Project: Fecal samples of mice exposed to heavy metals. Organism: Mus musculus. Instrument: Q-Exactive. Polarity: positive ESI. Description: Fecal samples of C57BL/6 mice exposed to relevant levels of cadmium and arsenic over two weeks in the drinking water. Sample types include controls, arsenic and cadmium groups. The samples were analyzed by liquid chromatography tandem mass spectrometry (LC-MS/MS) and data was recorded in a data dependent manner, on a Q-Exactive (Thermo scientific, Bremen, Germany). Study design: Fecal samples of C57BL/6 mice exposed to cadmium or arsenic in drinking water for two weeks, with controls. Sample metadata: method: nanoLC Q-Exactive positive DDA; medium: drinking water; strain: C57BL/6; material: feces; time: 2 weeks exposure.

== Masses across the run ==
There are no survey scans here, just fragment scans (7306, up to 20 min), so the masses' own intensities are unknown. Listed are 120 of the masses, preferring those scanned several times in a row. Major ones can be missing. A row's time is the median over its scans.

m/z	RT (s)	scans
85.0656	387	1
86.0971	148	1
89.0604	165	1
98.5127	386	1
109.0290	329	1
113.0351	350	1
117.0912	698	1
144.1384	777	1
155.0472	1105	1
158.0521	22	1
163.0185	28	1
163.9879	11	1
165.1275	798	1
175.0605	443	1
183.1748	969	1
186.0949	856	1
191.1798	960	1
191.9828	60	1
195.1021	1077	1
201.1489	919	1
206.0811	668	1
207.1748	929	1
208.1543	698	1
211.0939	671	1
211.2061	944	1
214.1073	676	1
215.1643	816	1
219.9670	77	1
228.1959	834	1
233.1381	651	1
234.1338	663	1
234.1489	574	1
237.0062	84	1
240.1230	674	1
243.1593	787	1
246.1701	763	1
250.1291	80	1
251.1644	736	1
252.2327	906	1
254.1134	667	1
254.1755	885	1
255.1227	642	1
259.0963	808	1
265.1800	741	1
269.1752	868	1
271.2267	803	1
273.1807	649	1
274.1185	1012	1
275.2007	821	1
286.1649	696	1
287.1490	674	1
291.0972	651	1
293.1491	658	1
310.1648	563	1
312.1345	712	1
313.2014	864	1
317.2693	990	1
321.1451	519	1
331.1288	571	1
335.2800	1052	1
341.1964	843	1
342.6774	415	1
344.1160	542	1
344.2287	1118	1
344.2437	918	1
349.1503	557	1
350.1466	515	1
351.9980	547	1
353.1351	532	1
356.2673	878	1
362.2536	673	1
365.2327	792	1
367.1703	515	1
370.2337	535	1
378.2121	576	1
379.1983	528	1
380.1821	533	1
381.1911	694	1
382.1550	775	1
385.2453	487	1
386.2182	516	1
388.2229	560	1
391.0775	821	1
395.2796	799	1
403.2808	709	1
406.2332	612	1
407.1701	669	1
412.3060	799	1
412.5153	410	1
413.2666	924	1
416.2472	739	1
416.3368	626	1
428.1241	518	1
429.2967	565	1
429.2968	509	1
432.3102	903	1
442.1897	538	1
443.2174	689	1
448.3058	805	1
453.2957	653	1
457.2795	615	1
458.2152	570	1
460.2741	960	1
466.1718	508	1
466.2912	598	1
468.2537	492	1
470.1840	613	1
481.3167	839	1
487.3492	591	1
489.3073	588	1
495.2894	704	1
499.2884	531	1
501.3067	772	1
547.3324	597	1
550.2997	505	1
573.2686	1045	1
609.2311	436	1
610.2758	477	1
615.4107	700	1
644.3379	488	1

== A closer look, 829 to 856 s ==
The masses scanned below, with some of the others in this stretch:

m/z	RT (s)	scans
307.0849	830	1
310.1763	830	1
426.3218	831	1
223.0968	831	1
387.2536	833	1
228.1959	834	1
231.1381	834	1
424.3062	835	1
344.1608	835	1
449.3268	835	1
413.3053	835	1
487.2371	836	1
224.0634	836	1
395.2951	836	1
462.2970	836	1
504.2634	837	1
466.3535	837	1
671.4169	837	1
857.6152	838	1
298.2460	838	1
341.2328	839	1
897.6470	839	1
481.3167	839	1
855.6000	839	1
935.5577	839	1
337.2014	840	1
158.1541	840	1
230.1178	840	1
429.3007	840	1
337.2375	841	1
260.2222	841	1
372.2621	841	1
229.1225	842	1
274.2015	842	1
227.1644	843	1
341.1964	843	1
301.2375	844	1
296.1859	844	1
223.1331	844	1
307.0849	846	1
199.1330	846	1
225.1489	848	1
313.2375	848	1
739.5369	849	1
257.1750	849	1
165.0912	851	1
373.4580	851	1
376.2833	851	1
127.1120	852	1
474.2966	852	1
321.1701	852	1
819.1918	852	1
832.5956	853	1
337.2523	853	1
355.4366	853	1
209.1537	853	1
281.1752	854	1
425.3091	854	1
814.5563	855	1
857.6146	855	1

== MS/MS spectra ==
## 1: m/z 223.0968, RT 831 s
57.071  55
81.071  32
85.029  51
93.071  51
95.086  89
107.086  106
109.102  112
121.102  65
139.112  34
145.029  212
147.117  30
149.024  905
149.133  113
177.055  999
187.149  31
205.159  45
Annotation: Likely Diethyl phthalate, CCOC(=O)c1ccccc1C(=O)OCC or a close isomer (C12H14O4, [M+H]+). (p = 0.89).
Ranked candidates for C12H14O4 [M+H]+:
  Diethyl phthalate, CCOC(=O)c1ccccc1C(=O)OCC 40%
  other 60%
Peaks:
  57.071 C4H9+
  85.029 C4H5O2+
  93.071 C7H9+
  95.086 C7H11+
  107.086 C8H11+
  109.102 C8H13+
  121.102 C9H13+
  145.029 C9H5O2+
  149.024 C8H5O3+
  177.055 C10H9O3+

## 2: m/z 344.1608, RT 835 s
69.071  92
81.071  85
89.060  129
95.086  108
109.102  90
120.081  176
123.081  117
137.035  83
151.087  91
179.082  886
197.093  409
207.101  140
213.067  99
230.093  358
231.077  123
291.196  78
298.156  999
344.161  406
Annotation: Likely formula C18H21N3O4 ([M+H]+, ion C18H22N3O4+). (p = 0.97).
Peaks:
  69.071 C5H9+
  81.071 C6H9+
  95.086 C7H11+
  109.102 C8H13+
  120.081 C8H10N+
  123.081 C8H11O+
  137.035 C6H5N2O2+
  151.087 C8H11N2O+
  179.082 C9H11N2O2+
  197.093 C9H13N2O3+
  207.101 C10H13N3O2+•
  213.067 C12H9N2O2+
  230.093 C12H12N3O2+
  231.077 C12H11N2O3+
  298.156 C17H20N3O2+
  344.161 C18H22N3O4+ precursor

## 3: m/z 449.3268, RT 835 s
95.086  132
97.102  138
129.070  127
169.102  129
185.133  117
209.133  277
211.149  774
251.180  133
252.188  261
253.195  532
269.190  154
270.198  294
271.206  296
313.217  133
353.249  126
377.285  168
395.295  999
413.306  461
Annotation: The ion is C27H45O5+. (p = 1.00).
Ranked candidates:
  CC(CCCC(C)C1C(O)CC2C3C(O)CC4CC(O)CCC4(C)C3CC(O)C21C)C(=O)O as [M+H-H2O]+ 15%
  7beta,12alpha-Dihydroxy-3-oxo-5beta-cholestan-26-oic acid, CC(CCCC(C)C1CCC2C3C(O)CC4CC(=O)CCC4(C)C3CC(O)C12C)C(=O)O as [M+H]+ 7%
  other 78%
Peaks:
  95.086 C7H11+
  97.102 C7H13+
  129.070 C10H9+
  169.102 C13H13+
  185.133 C14H17+
  209.133 C16H17+
  211.149 C16H19+
  270.198 C19H26O+•
  271.206 C19H27O+
  353.249 C24H33O2+
  377.285 C27H37O+
  395.295 C27H39O2+
  413.306 C27H41O3+

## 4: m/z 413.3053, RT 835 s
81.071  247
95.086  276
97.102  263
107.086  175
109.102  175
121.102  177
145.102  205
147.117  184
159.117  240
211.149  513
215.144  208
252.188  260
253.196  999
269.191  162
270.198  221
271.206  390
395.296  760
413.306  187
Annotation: The ion is C27H41O3+. Possibly formed in the source. (p = 1.00).
Peaks:
  81.071 C6H9+
  95.086 C7H11+
  97.102 C7H13+
  107.086 C8H11+
  109.102 C8H13+
  121.102 C9H13+
  145.102 C11H13+
  147.117 C11H15+
  159.117 C12H15+
  211.149 C16H19+
  215.144 C15H19O+
  252.188 C19H24+•
  253.196 C19H25+
  269.191 C19H25O+
  270.198 C19H26O+•
  271.206 C19H27O+
  395.296 C27H39O2+
  413.306 C27H41O3+ precursor

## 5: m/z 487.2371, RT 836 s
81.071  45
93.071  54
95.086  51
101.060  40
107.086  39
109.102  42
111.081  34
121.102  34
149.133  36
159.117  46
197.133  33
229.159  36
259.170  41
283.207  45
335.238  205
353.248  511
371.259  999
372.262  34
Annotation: Ion formula probably C24H39O8S+.

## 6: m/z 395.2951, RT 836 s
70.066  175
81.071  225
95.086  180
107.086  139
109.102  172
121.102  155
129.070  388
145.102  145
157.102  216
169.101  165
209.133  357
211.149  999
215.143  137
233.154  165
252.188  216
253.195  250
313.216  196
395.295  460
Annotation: Formula only (level 4): ion C27H39O2+; adduct uncertain.
Peaks:
  81.071 C6H9+
  95.086 C7H11+
  107.086 C8H11+
  109.102 C8H13+
  121.102 C9H13+
  129.070 C10H9+
  145.102 C11H13+
  157.102 C12H13+
  169.101 C13H13+
  209.133 C16H17+
  211.149 C16H19+
  215.143 C15H19O+
  233.154 C15H21O2+
  252.188 C19H24+•
  253.195 C19H25+
  313.216 C21H29O2+
  395.295 C27H39O2+ precursor

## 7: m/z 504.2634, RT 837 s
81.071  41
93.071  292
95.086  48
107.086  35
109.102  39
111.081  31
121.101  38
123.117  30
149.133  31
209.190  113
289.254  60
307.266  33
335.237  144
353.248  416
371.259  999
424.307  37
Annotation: Ion formula probably C24H42NO8S+.

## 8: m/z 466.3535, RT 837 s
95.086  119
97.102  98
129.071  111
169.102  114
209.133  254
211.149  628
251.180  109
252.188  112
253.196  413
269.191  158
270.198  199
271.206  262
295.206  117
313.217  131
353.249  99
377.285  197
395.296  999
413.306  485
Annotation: Likely formula C27H44O5 ([M+NH4]+, ion C27H48NO5+). (p = 0.97).
Ranked candidates for C27H44O5 [M+NH4]+:
  7beta,12alpha-Dihydroxy-3-oxo-5beta-cholestan-26-oic acid, CC(CCCC(C)C1CCC2C3C(O)CC4CC(=O)CCC4(C)C3CC(O)C12C)C(=O)O 9%
  CC(C)CC1(O)CC(C)C2C1C(=O)C1C3C(O)C(O)C4CC(O)CCC4(C)C3CCC12C 4%
  other 87%
Peaks:
  95.086 C7H11+
  97.102 C7H13+
  129.071 C10H9+
  169.102 C13H13+
  209.133 C16H17+
  211.149 C16H19+
  251.180 C19H23+
  252.188 C19H24+•
  253.196 C19H25+
  353.249 C24H33O2+
  377.285 C27H37O+
  395.296 C27H39O2+
  413.306 C27H41O3+

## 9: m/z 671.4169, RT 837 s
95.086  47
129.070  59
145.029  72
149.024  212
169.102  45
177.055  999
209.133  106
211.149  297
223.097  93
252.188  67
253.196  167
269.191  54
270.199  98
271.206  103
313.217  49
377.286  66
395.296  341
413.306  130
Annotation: Formula candidates: C39H59O9+ 0.47. Fragments with one fitting formula: 129.070 C10H9+.

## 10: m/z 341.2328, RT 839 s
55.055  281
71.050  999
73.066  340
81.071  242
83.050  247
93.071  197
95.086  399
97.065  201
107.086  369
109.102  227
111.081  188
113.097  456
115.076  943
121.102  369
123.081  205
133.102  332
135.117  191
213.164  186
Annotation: The ion is C19H33O5+. (p = 0.98).
Peaks:
  55.055 C4H7+
  71.050 C4H7O+
  73.066 C4H9O+
  81.071 C6H9+
  83.050 C5H7O+
  93.071 C7H9+
  95.086 C7H11+
  97.065 C6H9O+
  107.086 C8H11+
  109.102 C8H13+
  111.081 C7H11O+
  113.097 C7H13O+
  115.076 C6H11O2+
  121.102 C9H13+
  123.081 C8H11O+
  133.102 C10H13+
  135.117 C10H15+
  213.164 C16H21+

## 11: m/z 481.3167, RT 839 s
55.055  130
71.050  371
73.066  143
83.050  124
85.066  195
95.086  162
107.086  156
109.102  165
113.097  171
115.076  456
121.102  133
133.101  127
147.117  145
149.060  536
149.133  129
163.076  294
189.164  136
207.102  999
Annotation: Likely formula C27H44O7 ([M+H]+, ion C27H45O7+). (p = 0.82).
Peaks:
  55.055 C4H7+
  71.050 C4H7O+
  73.066 C4H9O+
  83.050 C5H7O+
  85.066 C5H9O+
  95.086 C7H11+
  107.086 C8H11+
  109.102 C8H13+
  113.097 C7H13O+
  115.076 C6H11O2+
  121.102 C9H13+
  133.101 C10H13+
  147.117 C11H15+
  149.060 C9H9O2+
  149.133 C11H17+
  163.076 C10H11O2+
  189.164 C14H21+
  207.102 C12H15O3+

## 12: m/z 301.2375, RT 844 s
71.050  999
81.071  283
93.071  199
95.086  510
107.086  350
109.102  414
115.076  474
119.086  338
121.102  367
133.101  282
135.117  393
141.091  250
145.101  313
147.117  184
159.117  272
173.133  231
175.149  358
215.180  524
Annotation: Ion formula probably C17H33O4+. (p = 0.83).
Peaks:
  71.050 C4H7O+
  81.071 C6H9+
  93.071 C7H9+
  95.086 C7H11+
  107.086 C8H11+
  109.102 C8H13+
  115.076 C6H11O2+
  119.086 C9H11+
  121.102 C9H13+
  133.101 C10H13+
  135.117 C10H15+
  141.091 C8H13O2+
  145.101 C11H13+
  147.117 C11H15+
  159.117 C12H15+
  215.180 C16H23+

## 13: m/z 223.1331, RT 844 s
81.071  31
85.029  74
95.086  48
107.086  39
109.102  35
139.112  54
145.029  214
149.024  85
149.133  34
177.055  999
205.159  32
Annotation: Ion formula probably C13H19O3+. Some main peaks are unassigned, so the spectrum may be mixed.

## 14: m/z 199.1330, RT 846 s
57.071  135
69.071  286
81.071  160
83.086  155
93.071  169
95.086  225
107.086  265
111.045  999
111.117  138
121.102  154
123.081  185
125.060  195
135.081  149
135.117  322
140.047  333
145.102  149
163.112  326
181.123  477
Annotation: Likely formula C11H18O3 ([M+H]+, ion C11H19O3+). (p = 0.92).
Peaks:
  57.071 C4H9+
  69.071 C5H9+
  81.071 C6H9+
  83.086 C6H11+
  93.071 C7H9+
  95.086 C7H11+
  107.086 C8H11+
  111.045 C6H7O2+
  111.117 C8H15+
  121.102 C9H13+
  123.081 C8H11O+
  125.060 C7H9O2+
  135.081 C9H11O+
  135.117 C10H15+
  145.102 C11H13+
  163.112 C11H15O+
  181.123 C11H17O2+

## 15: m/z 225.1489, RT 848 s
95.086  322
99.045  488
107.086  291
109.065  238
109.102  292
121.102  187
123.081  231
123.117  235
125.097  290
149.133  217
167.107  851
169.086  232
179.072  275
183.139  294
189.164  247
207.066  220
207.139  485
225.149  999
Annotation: The ion is C13H21O3+. (p = 0.99).
Peaks:
  95.086 C7H11+
  99.045 C5H7O2+
  107.086 C8H11+
  109.065 C7H9O+
  109.102 C8H13+
  121.102 C9H13+
  123.081 C8H11O+
  123.117 C9H15+
  125.097 C8H13O+
  149.133 C11H17+
  167.107 C10H15O2+
  169.086 C9H13O3+
  183.139 C11H19O2+
  207.139 C13H19O2+
  225.149 C13H21O3+ precursor

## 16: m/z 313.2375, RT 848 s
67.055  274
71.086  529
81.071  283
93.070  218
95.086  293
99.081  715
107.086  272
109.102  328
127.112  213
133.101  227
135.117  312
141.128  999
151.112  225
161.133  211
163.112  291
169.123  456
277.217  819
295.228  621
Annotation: Level 3: related to FA 18:2;O, with +O (+15.9949 Da). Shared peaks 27, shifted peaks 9. Likely C18H32O4, observed as [M+H]+. The scaffold is a hypothesis.
Peaks:
  67.055 C5H7+
  71.086 C5H11+
  81.071 C6H9+
  93.070 C7H9+
  95.086 C7H11+
  99.081 C6H11O+
  107.086 C8H11+
  109.102 C8H13+
  127.112 C8H15O+
  133.101 C10H13+
  135.117 C10H15+
  151.112 C10H15O+
  161.133 C12H17+
  163.112 C11H15O+
  169.123 C10H17O2+
  277.217 C18H29O2+
  295.228 C18H31O3+

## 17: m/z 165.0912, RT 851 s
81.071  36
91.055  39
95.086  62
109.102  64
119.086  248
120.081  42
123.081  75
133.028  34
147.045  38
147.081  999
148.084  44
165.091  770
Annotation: The ion is C10H13O2+. (p = 1.00).
Peaks:
  95.086 C7H11+
  109.102 C8H13+
  119.086 C9H11+
  123.081 C8H11O+
  147.081 C10H11O+
  165.091 C10H13O2+ precursor

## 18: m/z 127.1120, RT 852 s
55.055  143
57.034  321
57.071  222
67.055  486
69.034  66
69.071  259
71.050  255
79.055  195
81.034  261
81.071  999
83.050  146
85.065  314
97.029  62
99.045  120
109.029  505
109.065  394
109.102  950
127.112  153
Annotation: Likely formula C8H14O ([M+H]+, ion C8H15O+). (p = 0.86).
Peaks:
  55.055 C4H7+
  57.034 C3H5O+
  57.071 C4H9+
  67.055 C5H7+
  69.034 C4H5O+
  69.071 C5H9+
  71.050 C4H7O+
  79.055 C6H7+
  81.071 C6H9+
  83.050 C5H7O+
  85.065 C5H9O+
  109.102 C8H13+
  127.112 C8H15O+ precursor

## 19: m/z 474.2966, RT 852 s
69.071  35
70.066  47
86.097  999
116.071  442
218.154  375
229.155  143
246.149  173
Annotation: The ion is C26H40N3O5+. (p = 0.95).
Peaks:
  70.066 C4H8N+
  86.097 C5H12N+
  116.071 C5H10NO2+
  218.154 C14H20NO+
  229.155 C11H21N2O3+
  246.149 C15H20NO2+

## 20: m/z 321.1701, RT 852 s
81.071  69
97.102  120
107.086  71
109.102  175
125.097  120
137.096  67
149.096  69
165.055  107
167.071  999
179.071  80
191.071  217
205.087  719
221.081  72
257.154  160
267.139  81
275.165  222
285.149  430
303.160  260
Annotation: The ion is C18H25O5+. (p = 0.93).
Peaks:
  81.071 C6H9+
  97.102 C7H13+
  107.086 C8H11+
  109.102 C8H13+
  125.097 C8H13O+
  137.096 C9H13O+
  149.096 C10H13O+
  165.055 C9H9O3+
  167.071 C9H11O3+
  179.071 C10H11O3+
  191.071 C11H11O3+
  205.087 C12H13O3+
  221.081 C12H13O4+
  257.154 C17H21O2+
  267.139 C18H19O2+
  275.165 C17H23O3+
  285.149 C18H21O3+
  303.160 C18H23O4+

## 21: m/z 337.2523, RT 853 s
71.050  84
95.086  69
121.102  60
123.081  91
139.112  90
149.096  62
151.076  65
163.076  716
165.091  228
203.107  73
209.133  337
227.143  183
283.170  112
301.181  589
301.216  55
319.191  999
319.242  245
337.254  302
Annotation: Ion formula probably C24H33O+. Another ion of the same compound would help confirm this. Some main peaks are unassigned, so the spectrum may be mixed.

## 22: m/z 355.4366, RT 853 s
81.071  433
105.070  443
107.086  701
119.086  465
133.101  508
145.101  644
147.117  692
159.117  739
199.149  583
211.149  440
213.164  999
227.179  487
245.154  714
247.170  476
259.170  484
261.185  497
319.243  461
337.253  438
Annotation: Fragments with one fitting formula: 147.117 C11H15+, 145.101 C11H13+, 133.101 C10H13+, 119.086 C9H11+, 107.086 C8H11+, 105.070 C8H9+, 81.071 C6H9+.

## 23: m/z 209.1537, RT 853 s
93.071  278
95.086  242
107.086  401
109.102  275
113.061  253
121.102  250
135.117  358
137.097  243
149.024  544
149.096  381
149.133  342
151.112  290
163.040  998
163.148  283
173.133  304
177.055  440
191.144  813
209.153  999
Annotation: The ion is C13H21O2+. (p = 0.99).
Peaks:
  93.071 C7H9+
  95.086 C7H11+
  107.086 C8H11+
  109.102 C8H13+
  113.061 C6H9O2+
  121.102 C9H13+
  135.117 C10H15+
  137.097 C9H13O+
  149.096 C10H13O+
  149.133 C11H17+
  151.112 C10H15O+
  163.148 C12H19+
  173.133 C13H17+
  191.144 C13H19O+
  209.153 C13H21O2+ precursor

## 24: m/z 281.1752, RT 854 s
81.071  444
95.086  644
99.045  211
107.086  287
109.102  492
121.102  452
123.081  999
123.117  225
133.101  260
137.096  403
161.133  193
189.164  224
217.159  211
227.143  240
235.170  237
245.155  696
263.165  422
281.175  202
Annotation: The ion is C16H25O4+. (p = 1.00).
Peaks:
  81.071 C6H9+
  95.086 C7H11+
  99.045 C5H7O2+
  107.086 C8H11+
  109.102 C8H13+
  121.102 C9H13+
  123.081 C8H11O+
  123.117 C9H15+
  133.101 C10H13+
  137.096 C9H13O+
  161.133 C12H17+
  189.164 C14H21+
  217.159 C15H21O+
  227.143 C16H19O+
  235.170 C15H23O2+
  245.155 C16H21O2+
  263.165 C16H23O3+
  281.175 C16H25O4+ precursor

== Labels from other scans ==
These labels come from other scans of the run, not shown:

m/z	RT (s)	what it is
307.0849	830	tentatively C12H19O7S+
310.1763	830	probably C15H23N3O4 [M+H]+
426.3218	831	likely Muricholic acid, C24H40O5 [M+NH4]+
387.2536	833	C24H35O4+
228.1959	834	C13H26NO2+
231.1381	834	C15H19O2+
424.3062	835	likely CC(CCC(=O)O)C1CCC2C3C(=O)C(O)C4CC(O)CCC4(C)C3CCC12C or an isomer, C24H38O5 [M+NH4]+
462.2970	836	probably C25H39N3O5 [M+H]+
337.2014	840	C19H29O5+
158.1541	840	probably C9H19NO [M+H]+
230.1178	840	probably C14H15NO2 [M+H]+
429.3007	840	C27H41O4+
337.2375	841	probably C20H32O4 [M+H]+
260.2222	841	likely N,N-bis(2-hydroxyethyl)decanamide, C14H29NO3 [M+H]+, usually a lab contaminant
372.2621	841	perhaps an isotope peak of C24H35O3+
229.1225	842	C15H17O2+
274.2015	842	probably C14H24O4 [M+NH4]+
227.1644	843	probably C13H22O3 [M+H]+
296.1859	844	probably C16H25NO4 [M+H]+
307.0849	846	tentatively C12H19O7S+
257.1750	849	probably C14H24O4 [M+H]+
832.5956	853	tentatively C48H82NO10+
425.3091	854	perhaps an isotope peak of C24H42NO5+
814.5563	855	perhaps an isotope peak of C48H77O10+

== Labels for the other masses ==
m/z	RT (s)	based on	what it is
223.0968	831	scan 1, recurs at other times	likely Diethyl phthalate or an isomer, C12H14O4 [M+H]+, usually a lab contaminant (perhaps background, or a peak's tail)
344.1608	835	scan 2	probably C18H21N3O4 [M+H]+
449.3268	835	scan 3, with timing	probably [M+H]+ of the molecule that gives 466.3535 (C27H44O5)
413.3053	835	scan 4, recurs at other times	C27H41O3+ (perhaps background, or a peak's tail)
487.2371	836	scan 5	tentatively C24H39O8S+
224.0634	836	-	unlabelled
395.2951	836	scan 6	C27H39O2+
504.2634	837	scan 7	tentatively C24H42NO8S+
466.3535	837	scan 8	probably C27H44O5 [M+NH4]+
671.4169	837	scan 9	unlabelled
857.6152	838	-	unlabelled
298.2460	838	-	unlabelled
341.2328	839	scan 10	C19H33O5+
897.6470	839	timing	probably [2M+H]+ of the molecule that gives 466.3535 (C27H44O5)
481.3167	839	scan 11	probably C27H44O7 [M+H]+
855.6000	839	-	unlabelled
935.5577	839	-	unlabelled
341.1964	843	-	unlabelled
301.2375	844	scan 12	tentatively C17H33O4+
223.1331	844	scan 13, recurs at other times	tentatively C13H19O3+ (the spectrum may be mixed) (perhaps background, or a peak's tail)
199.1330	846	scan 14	probably C11H18O3 [M+H]+
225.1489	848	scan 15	C13H21O3+
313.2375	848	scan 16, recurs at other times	probably C18H32O4 [M+H]+ (perhaps background, or a peak's tail)
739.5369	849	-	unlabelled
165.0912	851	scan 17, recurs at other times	C10H13O2+ (perhaps background, or a peak's tail)
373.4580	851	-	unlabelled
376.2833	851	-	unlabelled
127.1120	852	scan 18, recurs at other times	probably C8H14O [M+H]+ (perhaps background, or a peak's tail)
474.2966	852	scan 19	C26H40N3O5+
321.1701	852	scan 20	C18H25O5+
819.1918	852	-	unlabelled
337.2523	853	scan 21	tentatively C24H33O+ (the spectrum may be mixed)
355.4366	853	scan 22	unlabelled
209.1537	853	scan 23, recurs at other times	C13H21O2+ (perhaps background, or a peak's tail)
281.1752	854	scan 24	C16H25O4+
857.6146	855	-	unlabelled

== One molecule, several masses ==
- At 837 s, 3 masses probably come from one molecule, C27H44O5: 466.3535 [M+NH4]+, 449.3268 [M+H]+ and 897.6470 [2M+H]+.